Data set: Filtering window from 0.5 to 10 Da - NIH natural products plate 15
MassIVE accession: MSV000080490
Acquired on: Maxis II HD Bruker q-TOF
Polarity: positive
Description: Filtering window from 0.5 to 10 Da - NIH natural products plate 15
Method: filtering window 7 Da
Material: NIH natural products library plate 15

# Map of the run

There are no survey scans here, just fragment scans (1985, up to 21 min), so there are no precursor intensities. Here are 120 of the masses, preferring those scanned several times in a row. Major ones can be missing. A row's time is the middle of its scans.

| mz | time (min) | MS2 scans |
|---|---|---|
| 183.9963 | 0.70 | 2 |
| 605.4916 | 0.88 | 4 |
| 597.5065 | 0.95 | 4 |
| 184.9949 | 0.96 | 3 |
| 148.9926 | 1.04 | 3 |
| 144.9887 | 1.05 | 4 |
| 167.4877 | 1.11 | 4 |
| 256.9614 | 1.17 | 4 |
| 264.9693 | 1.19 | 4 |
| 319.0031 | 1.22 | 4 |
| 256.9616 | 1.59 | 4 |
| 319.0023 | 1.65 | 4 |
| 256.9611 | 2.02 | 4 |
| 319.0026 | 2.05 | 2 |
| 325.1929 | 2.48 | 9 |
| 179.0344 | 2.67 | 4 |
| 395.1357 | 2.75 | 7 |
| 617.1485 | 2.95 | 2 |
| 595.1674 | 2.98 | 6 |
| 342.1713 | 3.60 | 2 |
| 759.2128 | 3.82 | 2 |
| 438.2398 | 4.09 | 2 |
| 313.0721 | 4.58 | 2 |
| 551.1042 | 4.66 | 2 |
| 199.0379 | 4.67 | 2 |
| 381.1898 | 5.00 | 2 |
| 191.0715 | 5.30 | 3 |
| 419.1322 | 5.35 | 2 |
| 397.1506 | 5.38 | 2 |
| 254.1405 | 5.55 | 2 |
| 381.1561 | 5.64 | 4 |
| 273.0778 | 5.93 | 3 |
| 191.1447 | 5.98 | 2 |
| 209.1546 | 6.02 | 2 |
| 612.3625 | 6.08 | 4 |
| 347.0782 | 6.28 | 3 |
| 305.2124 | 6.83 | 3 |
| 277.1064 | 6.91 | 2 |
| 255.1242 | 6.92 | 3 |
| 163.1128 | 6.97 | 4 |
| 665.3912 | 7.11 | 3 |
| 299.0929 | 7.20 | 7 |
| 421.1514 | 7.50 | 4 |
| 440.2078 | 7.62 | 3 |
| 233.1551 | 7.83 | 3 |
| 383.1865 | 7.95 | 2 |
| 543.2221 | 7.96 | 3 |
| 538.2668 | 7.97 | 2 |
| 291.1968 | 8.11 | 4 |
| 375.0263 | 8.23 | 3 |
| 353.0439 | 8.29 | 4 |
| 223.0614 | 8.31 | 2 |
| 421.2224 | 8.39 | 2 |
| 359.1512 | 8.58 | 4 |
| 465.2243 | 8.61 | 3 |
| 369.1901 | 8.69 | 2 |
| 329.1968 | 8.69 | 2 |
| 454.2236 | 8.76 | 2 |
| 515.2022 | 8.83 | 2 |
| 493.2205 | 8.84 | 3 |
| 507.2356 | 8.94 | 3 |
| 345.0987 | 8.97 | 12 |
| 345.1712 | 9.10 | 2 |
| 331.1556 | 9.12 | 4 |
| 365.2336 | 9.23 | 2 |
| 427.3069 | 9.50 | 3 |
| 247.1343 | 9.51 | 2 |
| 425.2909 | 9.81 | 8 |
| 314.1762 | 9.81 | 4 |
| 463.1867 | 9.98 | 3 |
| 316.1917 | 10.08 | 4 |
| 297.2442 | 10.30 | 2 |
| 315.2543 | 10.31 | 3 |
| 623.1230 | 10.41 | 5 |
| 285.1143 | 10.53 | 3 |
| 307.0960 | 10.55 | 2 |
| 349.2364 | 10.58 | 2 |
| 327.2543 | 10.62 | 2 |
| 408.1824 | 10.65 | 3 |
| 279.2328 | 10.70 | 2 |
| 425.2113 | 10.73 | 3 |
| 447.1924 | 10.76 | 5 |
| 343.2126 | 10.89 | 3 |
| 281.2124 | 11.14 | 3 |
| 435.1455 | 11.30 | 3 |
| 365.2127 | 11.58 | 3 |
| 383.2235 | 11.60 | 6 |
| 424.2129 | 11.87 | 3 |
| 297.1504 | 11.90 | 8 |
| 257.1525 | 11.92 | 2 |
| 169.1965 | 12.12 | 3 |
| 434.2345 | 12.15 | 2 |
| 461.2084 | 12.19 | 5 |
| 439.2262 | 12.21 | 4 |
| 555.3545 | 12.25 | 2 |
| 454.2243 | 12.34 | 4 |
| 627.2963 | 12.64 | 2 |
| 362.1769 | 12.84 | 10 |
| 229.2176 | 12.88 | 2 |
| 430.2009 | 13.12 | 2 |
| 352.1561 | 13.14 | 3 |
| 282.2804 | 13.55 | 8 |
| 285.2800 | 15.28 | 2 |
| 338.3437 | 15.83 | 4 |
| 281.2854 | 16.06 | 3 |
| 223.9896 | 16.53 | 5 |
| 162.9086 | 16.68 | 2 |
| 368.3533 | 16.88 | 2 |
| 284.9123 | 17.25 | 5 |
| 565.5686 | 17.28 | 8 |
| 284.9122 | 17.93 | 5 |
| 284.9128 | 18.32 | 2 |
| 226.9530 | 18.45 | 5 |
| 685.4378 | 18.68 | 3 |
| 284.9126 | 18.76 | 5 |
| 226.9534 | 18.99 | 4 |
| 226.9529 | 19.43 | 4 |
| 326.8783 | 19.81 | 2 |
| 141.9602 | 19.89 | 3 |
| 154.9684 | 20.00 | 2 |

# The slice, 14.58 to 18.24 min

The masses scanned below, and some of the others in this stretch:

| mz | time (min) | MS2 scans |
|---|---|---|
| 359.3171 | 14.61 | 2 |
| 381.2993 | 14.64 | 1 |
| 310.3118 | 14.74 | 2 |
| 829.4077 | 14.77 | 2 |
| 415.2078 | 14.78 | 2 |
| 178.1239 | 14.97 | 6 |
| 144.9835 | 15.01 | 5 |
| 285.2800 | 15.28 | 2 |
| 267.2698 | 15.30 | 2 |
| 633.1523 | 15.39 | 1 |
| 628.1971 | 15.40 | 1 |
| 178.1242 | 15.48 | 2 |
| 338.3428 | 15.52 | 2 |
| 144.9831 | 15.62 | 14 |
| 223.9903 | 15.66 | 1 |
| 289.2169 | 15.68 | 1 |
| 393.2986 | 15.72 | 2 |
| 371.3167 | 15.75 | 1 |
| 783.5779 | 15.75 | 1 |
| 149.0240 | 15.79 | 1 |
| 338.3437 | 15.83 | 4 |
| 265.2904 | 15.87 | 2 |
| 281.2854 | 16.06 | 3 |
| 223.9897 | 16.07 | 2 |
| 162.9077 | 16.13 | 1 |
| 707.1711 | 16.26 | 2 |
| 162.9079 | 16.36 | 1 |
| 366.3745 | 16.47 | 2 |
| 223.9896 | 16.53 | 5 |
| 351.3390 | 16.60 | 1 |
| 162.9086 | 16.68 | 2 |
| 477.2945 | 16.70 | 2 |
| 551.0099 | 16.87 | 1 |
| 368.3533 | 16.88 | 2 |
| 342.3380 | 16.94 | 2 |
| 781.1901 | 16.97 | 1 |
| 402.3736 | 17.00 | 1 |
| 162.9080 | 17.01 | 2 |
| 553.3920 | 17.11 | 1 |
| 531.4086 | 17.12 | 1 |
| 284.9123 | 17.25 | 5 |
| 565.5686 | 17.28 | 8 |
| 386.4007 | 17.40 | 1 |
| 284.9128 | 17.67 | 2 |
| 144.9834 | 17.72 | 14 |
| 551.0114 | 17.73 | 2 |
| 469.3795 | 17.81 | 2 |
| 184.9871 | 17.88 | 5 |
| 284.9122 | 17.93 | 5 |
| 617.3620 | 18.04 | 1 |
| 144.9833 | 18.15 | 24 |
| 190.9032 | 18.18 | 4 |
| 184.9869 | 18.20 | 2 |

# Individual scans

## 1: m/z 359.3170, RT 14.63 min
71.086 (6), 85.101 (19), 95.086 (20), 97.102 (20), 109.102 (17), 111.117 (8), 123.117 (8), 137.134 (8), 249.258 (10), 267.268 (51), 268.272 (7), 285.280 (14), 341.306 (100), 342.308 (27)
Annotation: Tentative: MG 18:0 (C21H42O4, [M+H]+). Belongs to monoacylglycerol.
Annotated peaks:
m/z 71.086 C5H11+
m/z 85.101 C6H13+
m/z 95.086 C7H11+
m/z 97.102 C7H13+
m/z 109.102 C8H13+
m/z 111.117 C8H15+
m/z 123.117 C9H15+
m/z 249.258 C18H33+
m/z 267.268 C18H35O+ loss of C3H8O3
m/z 285.280 C18H37O2+ loss of C3H6O2
m/z 341.306 C21H41O3+ loss of H2O

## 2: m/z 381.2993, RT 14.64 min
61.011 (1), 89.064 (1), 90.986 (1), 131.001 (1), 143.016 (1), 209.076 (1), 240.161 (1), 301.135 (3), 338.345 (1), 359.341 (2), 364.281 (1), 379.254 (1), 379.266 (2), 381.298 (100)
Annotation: Appears at about the same time as scan 1, and the two masses fit one molecule, C21H42O4, as [M+H]+ there and [M+Na]+ here. So this ion is probably C21H42NaO4+.

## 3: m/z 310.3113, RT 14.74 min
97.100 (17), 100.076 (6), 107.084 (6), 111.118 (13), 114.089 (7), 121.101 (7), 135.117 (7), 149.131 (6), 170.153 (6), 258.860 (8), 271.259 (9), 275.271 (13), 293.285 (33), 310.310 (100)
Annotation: A weak lead: FA 20:1 amide, C20H39NO, [M+H]+.

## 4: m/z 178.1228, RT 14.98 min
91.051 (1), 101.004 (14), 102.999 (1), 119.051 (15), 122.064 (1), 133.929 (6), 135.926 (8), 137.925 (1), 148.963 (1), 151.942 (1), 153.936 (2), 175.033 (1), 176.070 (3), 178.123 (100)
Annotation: Best ion formula, uncertain: C11H16NO+. A better scan would help confirm this.

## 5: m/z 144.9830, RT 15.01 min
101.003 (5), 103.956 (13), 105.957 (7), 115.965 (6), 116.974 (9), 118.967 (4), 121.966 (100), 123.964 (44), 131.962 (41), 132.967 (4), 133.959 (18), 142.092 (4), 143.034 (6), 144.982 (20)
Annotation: Likely inorganic or metal-containing ion. (p = 0.80)

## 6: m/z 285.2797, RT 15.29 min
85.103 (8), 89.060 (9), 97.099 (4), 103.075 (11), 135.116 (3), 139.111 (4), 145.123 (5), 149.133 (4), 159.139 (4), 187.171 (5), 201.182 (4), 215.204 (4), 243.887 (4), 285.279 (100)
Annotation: Ion formula C18H37O2+; adduct and structure open.

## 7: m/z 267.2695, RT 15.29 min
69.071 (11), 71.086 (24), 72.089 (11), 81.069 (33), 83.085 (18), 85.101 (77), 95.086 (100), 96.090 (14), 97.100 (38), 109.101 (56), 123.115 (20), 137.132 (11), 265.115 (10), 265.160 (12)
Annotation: Ion formula C18H35O+; adduct and structure open. (p = 1.00).
Annotated peaks:
m/z 69.071 C5H9+ loss of C13H26O
m/z 71.086 C5H11+ loss of C13H24O
m/z 81.069 C6H9+ loss of C12H26O
m/z 83.085 C6H11+ loss of C12H24O
m/z 85.101 C6H13+ loss of C12H22O
m/z 95.086 C7H11+ loss of C11H24O
m/z 109.101 C8H13+ loss of C10H22O
m/z 137.132 C10H17+ loss of C8H18O
Candidates for C18H36O2 [M+H-H2O]+, with the chance of each:
1-hydroxyoctadecan-4-one, CCCCCCCCCCCCCCC(=O)CCCO 0.08
stearic acid, CCCCCCCCCCCCCCCCCC(=O)O 0.07
CCCCCCCCCCCCCCC(=O)CC(C)O (in silico) 0.05
CCCCCCCCCCCCCC(=O)CC(O)CC (in silico) 0.03
CCCCCCCCCCCCCC(=O)CC(C)(C)O (in silico) 0.03
something else 0.74

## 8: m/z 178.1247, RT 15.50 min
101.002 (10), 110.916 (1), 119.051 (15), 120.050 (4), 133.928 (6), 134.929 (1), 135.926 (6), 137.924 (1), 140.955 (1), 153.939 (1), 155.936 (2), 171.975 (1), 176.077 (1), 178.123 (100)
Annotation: Best ion formula, uncertain: C11H16NO+. A better scan would help confirm this.

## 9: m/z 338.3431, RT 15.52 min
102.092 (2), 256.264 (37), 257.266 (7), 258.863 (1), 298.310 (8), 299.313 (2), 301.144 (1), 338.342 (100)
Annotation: [M+H]+ of C22H43NO; probably N-cyclohexylhexadecanamide, CCCCCCCCCCCCCCCC(=O)NC1CCCCC1 or a near isomer. (p = 0.73). Likely class: Fatty Acyls.
Annotated peaks:
m/z 102.092 C5H12NO+
m/z 256.264 C16H34NO+ loss of C6H10
m/z 298.310 C19H40NO+ loss of C3H4
m/z 338.342 C22H44NO+ precursor

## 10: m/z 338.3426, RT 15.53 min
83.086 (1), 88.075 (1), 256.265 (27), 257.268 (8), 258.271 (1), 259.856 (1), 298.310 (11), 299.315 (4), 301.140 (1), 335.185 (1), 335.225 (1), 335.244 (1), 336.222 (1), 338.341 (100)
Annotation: [M+H]+ of C22H43NO; probably N-cyclohexylhexadecanamide, CCCCCCCCCCCCCCCC(=O)NC1CCCCC1 or a near isomer. (p = 0.70). Likely class: Fatty Acyls. A better scan would help confirm this.
Annotated peaks:
m/z 88.075 C4H10NO+
m/z 256.265 C16H34NO+ loss of C6H10
m/z 298.310 C19H40NO+ loss of C3H4
m/z 338.341 C22H44NO+ precursor

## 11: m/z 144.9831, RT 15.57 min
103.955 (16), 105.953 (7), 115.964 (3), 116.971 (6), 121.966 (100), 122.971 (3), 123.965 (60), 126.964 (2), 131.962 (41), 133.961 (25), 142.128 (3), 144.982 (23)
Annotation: Likely inorganic or metal-containing ion. (p = 0.80)

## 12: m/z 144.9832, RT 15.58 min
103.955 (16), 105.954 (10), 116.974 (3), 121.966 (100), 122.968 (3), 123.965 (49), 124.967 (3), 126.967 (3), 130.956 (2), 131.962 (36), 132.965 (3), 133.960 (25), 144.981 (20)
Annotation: Likely inorganic or metal-containing ion. (p = 0.80)

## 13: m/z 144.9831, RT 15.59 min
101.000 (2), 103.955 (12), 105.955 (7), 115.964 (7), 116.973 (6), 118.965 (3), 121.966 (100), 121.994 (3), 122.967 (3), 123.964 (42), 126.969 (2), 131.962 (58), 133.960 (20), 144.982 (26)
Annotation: Likely inorganic or metal-containing ion. (p = 0.80)

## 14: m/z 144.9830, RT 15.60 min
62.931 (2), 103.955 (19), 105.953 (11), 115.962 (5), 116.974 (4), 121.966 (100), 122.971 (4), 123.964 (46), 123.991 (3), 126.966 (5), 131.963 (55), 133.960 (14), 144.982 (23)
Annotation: Likely inorganic or metal-containing ion. (p = 0.80)

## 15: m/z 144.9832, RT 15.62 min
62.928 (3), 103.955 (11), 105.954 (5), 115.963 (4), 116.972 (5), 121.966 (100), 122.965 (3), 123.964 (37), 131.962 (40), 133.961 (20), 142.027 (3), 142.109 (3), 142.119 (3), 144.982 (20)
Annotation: Likely inorganic or metal-containing ion. (p = 0.80)

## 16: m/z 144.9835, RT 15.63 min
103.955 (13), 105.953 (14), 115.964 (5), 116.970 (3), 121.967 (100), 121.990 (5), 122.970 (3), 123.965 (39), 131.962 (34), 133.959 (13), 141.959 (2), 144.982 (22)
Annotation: Likely inorganic or metal-containing ion. (p = 0.80)

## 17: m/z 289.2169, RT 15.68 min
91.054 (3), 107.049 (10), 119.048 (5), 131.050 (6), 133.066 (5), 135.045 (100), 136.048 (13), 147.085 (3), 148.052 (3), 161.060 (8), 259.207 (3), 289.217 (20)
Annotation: Ion formula C19H29O2+; adduct and structure open. (p = 0.99).
Annotated peaks:
m/z 107.049 C7H7O+ loss of C12H22O
m/z 119.048 C8H7O+ loss of C11H22O
m/z 131.050 C9H7O+ loss of C10H22O
m/z 135.045 C8H7O2+ loss of C11H22
m/z 161.060 C10H9O2+ loss of C9H20
m/z 289.217 C19H29O2+ precursor
Candidates for C19H28O2 [M+H]+, with the chance of each:
pipataline, CCCCCCCCCCC=Cc1ccc2c(c1)OCO2 0.43
4-dodec-11-enylbenzoic acid, C=CCCCCCCCCCCc1ccc(C(=O)O)cc1 0.09
something else 0.48

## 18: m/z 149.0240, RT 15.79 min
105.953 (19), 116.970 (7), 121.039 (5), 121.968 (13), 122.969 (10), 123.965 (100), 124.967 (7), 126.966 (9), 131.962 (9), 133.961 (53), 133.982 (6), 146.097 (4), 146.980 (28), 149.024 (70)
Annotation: Likely inorganic or metal-containing ion. A better scan would help confirm this. (p = 0.77)

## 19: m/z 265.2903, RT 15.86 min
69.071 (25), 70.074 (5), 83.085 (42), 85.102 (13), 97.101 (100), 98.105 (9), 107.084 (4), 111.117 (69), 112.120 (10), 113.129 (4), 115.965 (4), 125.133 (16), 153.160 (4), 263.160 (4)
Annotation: Ion formula C19H37+; adduct and structure open. (p = 0.99).
Annotated peaks:
m/z 69.071 C5H9+ loss of C14H28
m/z 83.085 C6H11+ loss of C13H26
m/z 85.102 C6H13+ loss of C13H24
m/z 97.101 C7H13+ loss of C12H24
m/z 111.117 C8H15+ loss of C11H22
m/z 125.133 C9H17+ loss of C10H20

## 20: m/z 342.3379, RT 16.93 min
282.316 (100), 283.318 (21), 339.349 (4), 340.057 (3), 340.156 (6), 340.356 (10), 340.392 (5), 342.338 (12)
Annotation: Likely formula C21H43NO2 ([M+H]+, ion C21H44NO2+). (p = 0.98).
Annotated peaks:
m/z 282.316 C19H40N+ loss of C2H4O2
m/z 342.338 C21H44NO2+ precursor

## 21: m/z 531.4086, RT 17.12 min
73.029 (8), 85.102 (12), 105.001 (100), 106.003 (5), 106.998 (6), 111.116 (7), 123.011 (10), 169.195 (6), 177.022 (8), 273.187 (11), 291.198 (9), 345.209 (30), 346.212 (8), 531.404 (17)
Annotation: C30H58O5S, [M+H]+, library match (level 2). SMILES CCCCCCCCCCCCOC(=O)CCSCCC(=O)OCCCCCCC(O)CCCCC Chain, branch and double-bond positions are not determined.
Annotated peaks:
m/z 73.029 C3H5O2+
m/z 85.102 C6H13+
m/z 105.001 C3H5O2S+
m/z 123.011 C3H7O3S+
m/z 169.195 C12H25+
m/z 177.022 C6H9O4S+
m/z 345.209 C18H33O4S+ loss of C12H26O
m/z 531.404 C30H59O5S+ precursor

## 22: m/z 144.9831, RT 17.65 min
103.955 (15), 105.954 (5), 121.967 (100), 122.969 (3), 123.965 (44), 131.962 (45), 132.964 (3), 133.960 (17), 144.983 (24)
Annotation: Likely inorganic or metal-containing ion. (p = 0.80)

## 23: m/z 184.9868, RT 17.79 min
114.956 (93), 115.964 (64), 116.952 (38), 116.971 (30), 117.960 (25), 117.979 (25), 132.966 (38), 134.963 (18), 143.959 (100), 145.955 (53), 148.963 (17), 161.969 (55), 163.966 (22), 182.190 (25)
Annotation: Likely inorganic or metal-containing ion. (p = 0.80)

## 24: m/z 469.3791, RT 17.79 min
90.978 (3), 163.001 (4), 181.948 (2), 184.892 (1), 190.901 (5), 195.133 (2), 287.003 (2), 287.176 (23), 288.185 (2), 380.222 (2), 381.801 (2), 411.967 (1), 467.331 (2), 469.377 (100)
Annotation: Best ion formula, uncertain: C26H55NaO3P+. (p = 0.60).
Annotated peaks:
m/z 287.176 C13H29NaO3P+ loss of C13H26
m/z 469.377 C26H55NaO3P+ precursor
Candidates for C26H55O3P [M+Na]+, with the chance of each:
ditridecyl hydrogen phosphite, CCCCCCCCCCCCCOP(O)OCCCCCCCCCCCCC 0.40
something else 0.60

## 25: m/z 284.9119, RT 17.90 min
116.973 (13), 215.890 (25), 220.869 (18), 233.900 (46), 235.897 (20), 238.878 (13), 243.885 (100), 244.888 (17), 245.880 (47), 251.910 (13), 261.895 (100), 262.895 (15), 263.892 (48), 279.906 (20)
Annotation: Likely inorganic or metal-containing ion. (p = 0.80)

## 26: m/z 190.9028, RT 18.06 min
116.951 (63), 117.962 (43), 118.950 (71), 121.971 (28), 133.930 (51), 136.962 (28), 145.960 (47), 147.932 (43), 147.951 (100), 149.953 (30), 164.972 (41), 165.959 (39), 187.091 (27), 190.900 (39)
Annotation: Likely inorganic or metal-containing ion. A better scan would help confirm this. (p = 0.76)

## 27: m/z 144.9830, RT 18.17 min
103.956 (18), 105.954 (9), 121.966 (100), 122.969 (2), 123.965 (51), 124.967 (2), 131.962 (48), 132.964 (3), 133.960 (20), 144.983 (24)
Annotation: Likely inorganic or metal-containing ion. (p = 0.80)

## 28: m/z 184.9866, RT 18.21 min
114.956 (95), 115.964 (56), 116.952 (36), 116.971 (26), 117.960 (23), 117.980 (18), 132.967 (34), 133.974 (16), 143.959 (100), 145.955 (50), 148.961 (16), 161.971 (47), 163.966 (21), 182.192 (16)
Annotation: Likely inorganic or metal-containing ion. (p = 0.80)

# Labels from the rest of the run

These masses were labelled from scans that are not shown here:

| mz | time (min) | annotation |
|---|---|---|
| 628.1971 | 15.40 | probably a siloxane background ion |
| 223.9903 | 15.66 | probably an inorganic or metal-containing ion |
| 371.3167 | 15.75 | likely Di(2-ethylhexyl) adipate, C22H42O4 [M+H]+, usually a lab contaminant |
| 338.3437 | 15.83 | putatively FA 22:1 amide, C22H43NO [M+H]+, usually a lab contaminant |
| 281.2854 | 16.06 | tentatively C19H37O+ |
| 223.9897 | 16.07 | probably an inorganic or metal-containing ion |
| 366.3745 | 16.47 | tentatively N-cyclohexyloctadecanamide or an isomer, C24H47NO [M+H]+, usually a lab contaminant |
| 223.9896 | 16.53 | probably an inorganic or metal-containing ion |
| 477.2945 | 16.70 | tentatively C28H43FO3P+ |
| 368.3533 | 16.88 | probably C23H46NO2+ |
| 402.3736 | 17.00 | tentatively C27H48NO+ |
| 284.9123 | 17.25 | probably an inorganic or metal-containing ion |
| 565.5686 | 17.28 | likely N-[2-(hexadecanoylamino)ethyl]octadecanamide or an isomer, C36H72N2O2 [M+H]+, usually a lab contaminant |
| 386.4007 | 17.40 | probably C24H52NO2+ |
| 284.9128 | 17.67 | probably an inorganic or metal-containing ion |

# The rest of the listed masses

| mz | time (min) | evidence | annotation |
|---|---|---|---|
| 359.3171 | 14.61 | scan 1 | tentatively MG 18:0 or an isomer, C21H42O4 [M+H]+ |
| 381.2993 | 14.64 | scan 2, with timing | probably [M+Na]+ of the molecule that gives 359.3171 (tentatively MG 18:0 or an isomer) |
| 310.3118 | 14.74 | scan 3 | tentatively FA 20:1 amide, C20H39NO [M+H]+ |
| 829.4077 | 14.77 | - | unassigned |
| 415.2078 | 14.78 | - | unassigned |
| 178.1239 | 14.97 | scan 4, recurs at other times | tentatively C11H16NO+ (perhaps background, or a peak's tail) |
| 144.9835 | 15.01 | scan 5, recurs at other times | probably an inorganic or metal-containing ion (perhaps background, or a peak's tail) |
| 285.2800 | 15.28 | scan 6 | probably C18H37O2+ |
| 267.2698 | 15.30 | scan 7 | C18H35O+ |
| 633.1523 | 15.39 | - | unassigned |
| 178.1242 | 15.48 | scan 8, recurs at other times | tentatively C11H16NO+ (perhaps background, or a peak's tail) |
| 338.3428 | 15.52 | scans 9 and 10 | likely N-cyclohexylhexadecanamide or an isomer, C22H43NO [M+H]+, usually a lab contaminant |
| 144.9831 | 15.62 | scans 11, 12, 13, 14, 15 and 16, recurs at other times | probably an inorganic or metal-containing ion (perhaps background, or a peak's tail) |
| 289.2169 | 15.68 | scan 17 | C19H29O2+ |
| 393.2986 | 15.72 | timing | probably [M+Na]+ of the molecule that gives 371.3167 (likely Di(2-ethylhexyl) adipate), usually a lab contaminant |
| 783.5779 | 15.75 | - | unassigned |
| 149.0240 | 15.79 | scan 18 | probably an inorganic or metal-containing ion |
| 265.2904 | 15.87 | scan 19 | C19H37+ |
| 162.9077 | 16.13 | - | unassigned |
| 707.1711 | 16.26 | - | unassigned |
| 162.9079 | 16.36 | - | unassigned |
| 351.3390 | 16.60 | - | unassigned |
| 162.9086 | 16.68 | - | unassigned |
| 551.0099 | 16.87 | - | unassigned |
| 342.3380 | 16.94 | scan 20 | probably C21H43NO2 [M+H]+ |
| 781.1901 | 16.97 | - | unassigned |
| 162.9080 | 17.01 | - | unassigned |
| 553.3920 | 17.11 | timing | probably [M+Na]+ of the molecule that gives 531.4086 (putatively CCCCCCCCCCCCOC(=O)CCSCCC(=O)OCCCCCCC(O)CCCCC or an isomer), usually a lab contaminant |
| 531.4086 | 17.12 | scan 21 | putatively CCCCCCCCCCCCOC(=O)CCSCCC(=O)OCCCCCCC(O)CCCCC or an isomer, C30H58O5S [M+H]+, usually a lab contaminant |
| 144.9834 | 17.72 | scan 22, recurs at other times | probably an inorganic or metal-containing ion (perhaps background, or a peak's tail) |
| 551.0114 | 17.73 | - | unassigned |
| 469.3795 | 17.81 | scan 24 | tentatively C26H55NaO3P+ |
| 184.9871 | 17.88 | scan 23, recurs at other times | probably an inorganic or metal-containing ion (perhaps background, or a peak's tail) |
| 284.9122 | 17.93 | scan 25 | probably an inorganic or metal-containing ion |
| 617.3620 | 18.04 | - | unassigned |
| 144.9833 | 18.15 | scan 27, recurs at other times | probably an inorganic or metal-containing ion (perhaps background, or a peak's tail) |
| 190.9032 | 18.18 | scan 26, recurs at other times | probably an inorganic or metal-containing ion (perhaps background, or a peak's tail) |
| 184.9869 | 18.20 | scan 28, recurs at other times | probably an inorganic or metal-containing ion (perhaps background, or a peak's tail) |

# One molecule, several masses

- At 14.61 min, 2 masses probably come from one molecule, tentatively MG 18:0 or an isomer (C21H42O4): 359.3171 [M+H]+ and 381.2993 [M+Na]+.
- At 15.75 min, 2 masses probably come from one molecule, likely Di(2-ethylhexyl) adipate (C22H42O4), usually a lab contaminant: 371.3167 [M+H]+ and 393.2986 [M+Na]+.
- At 17.12 min, 2 masses probably come from one molecule, putatively CCCCCCCCCCCCOC(=O)CCSCCC(=O)OCCCCCCC(O)CCCCC or an isomer (C30H58O5S), usually a lab contaminant: 531.4086 [M+H]+ and 553.3920 [M+Na]+.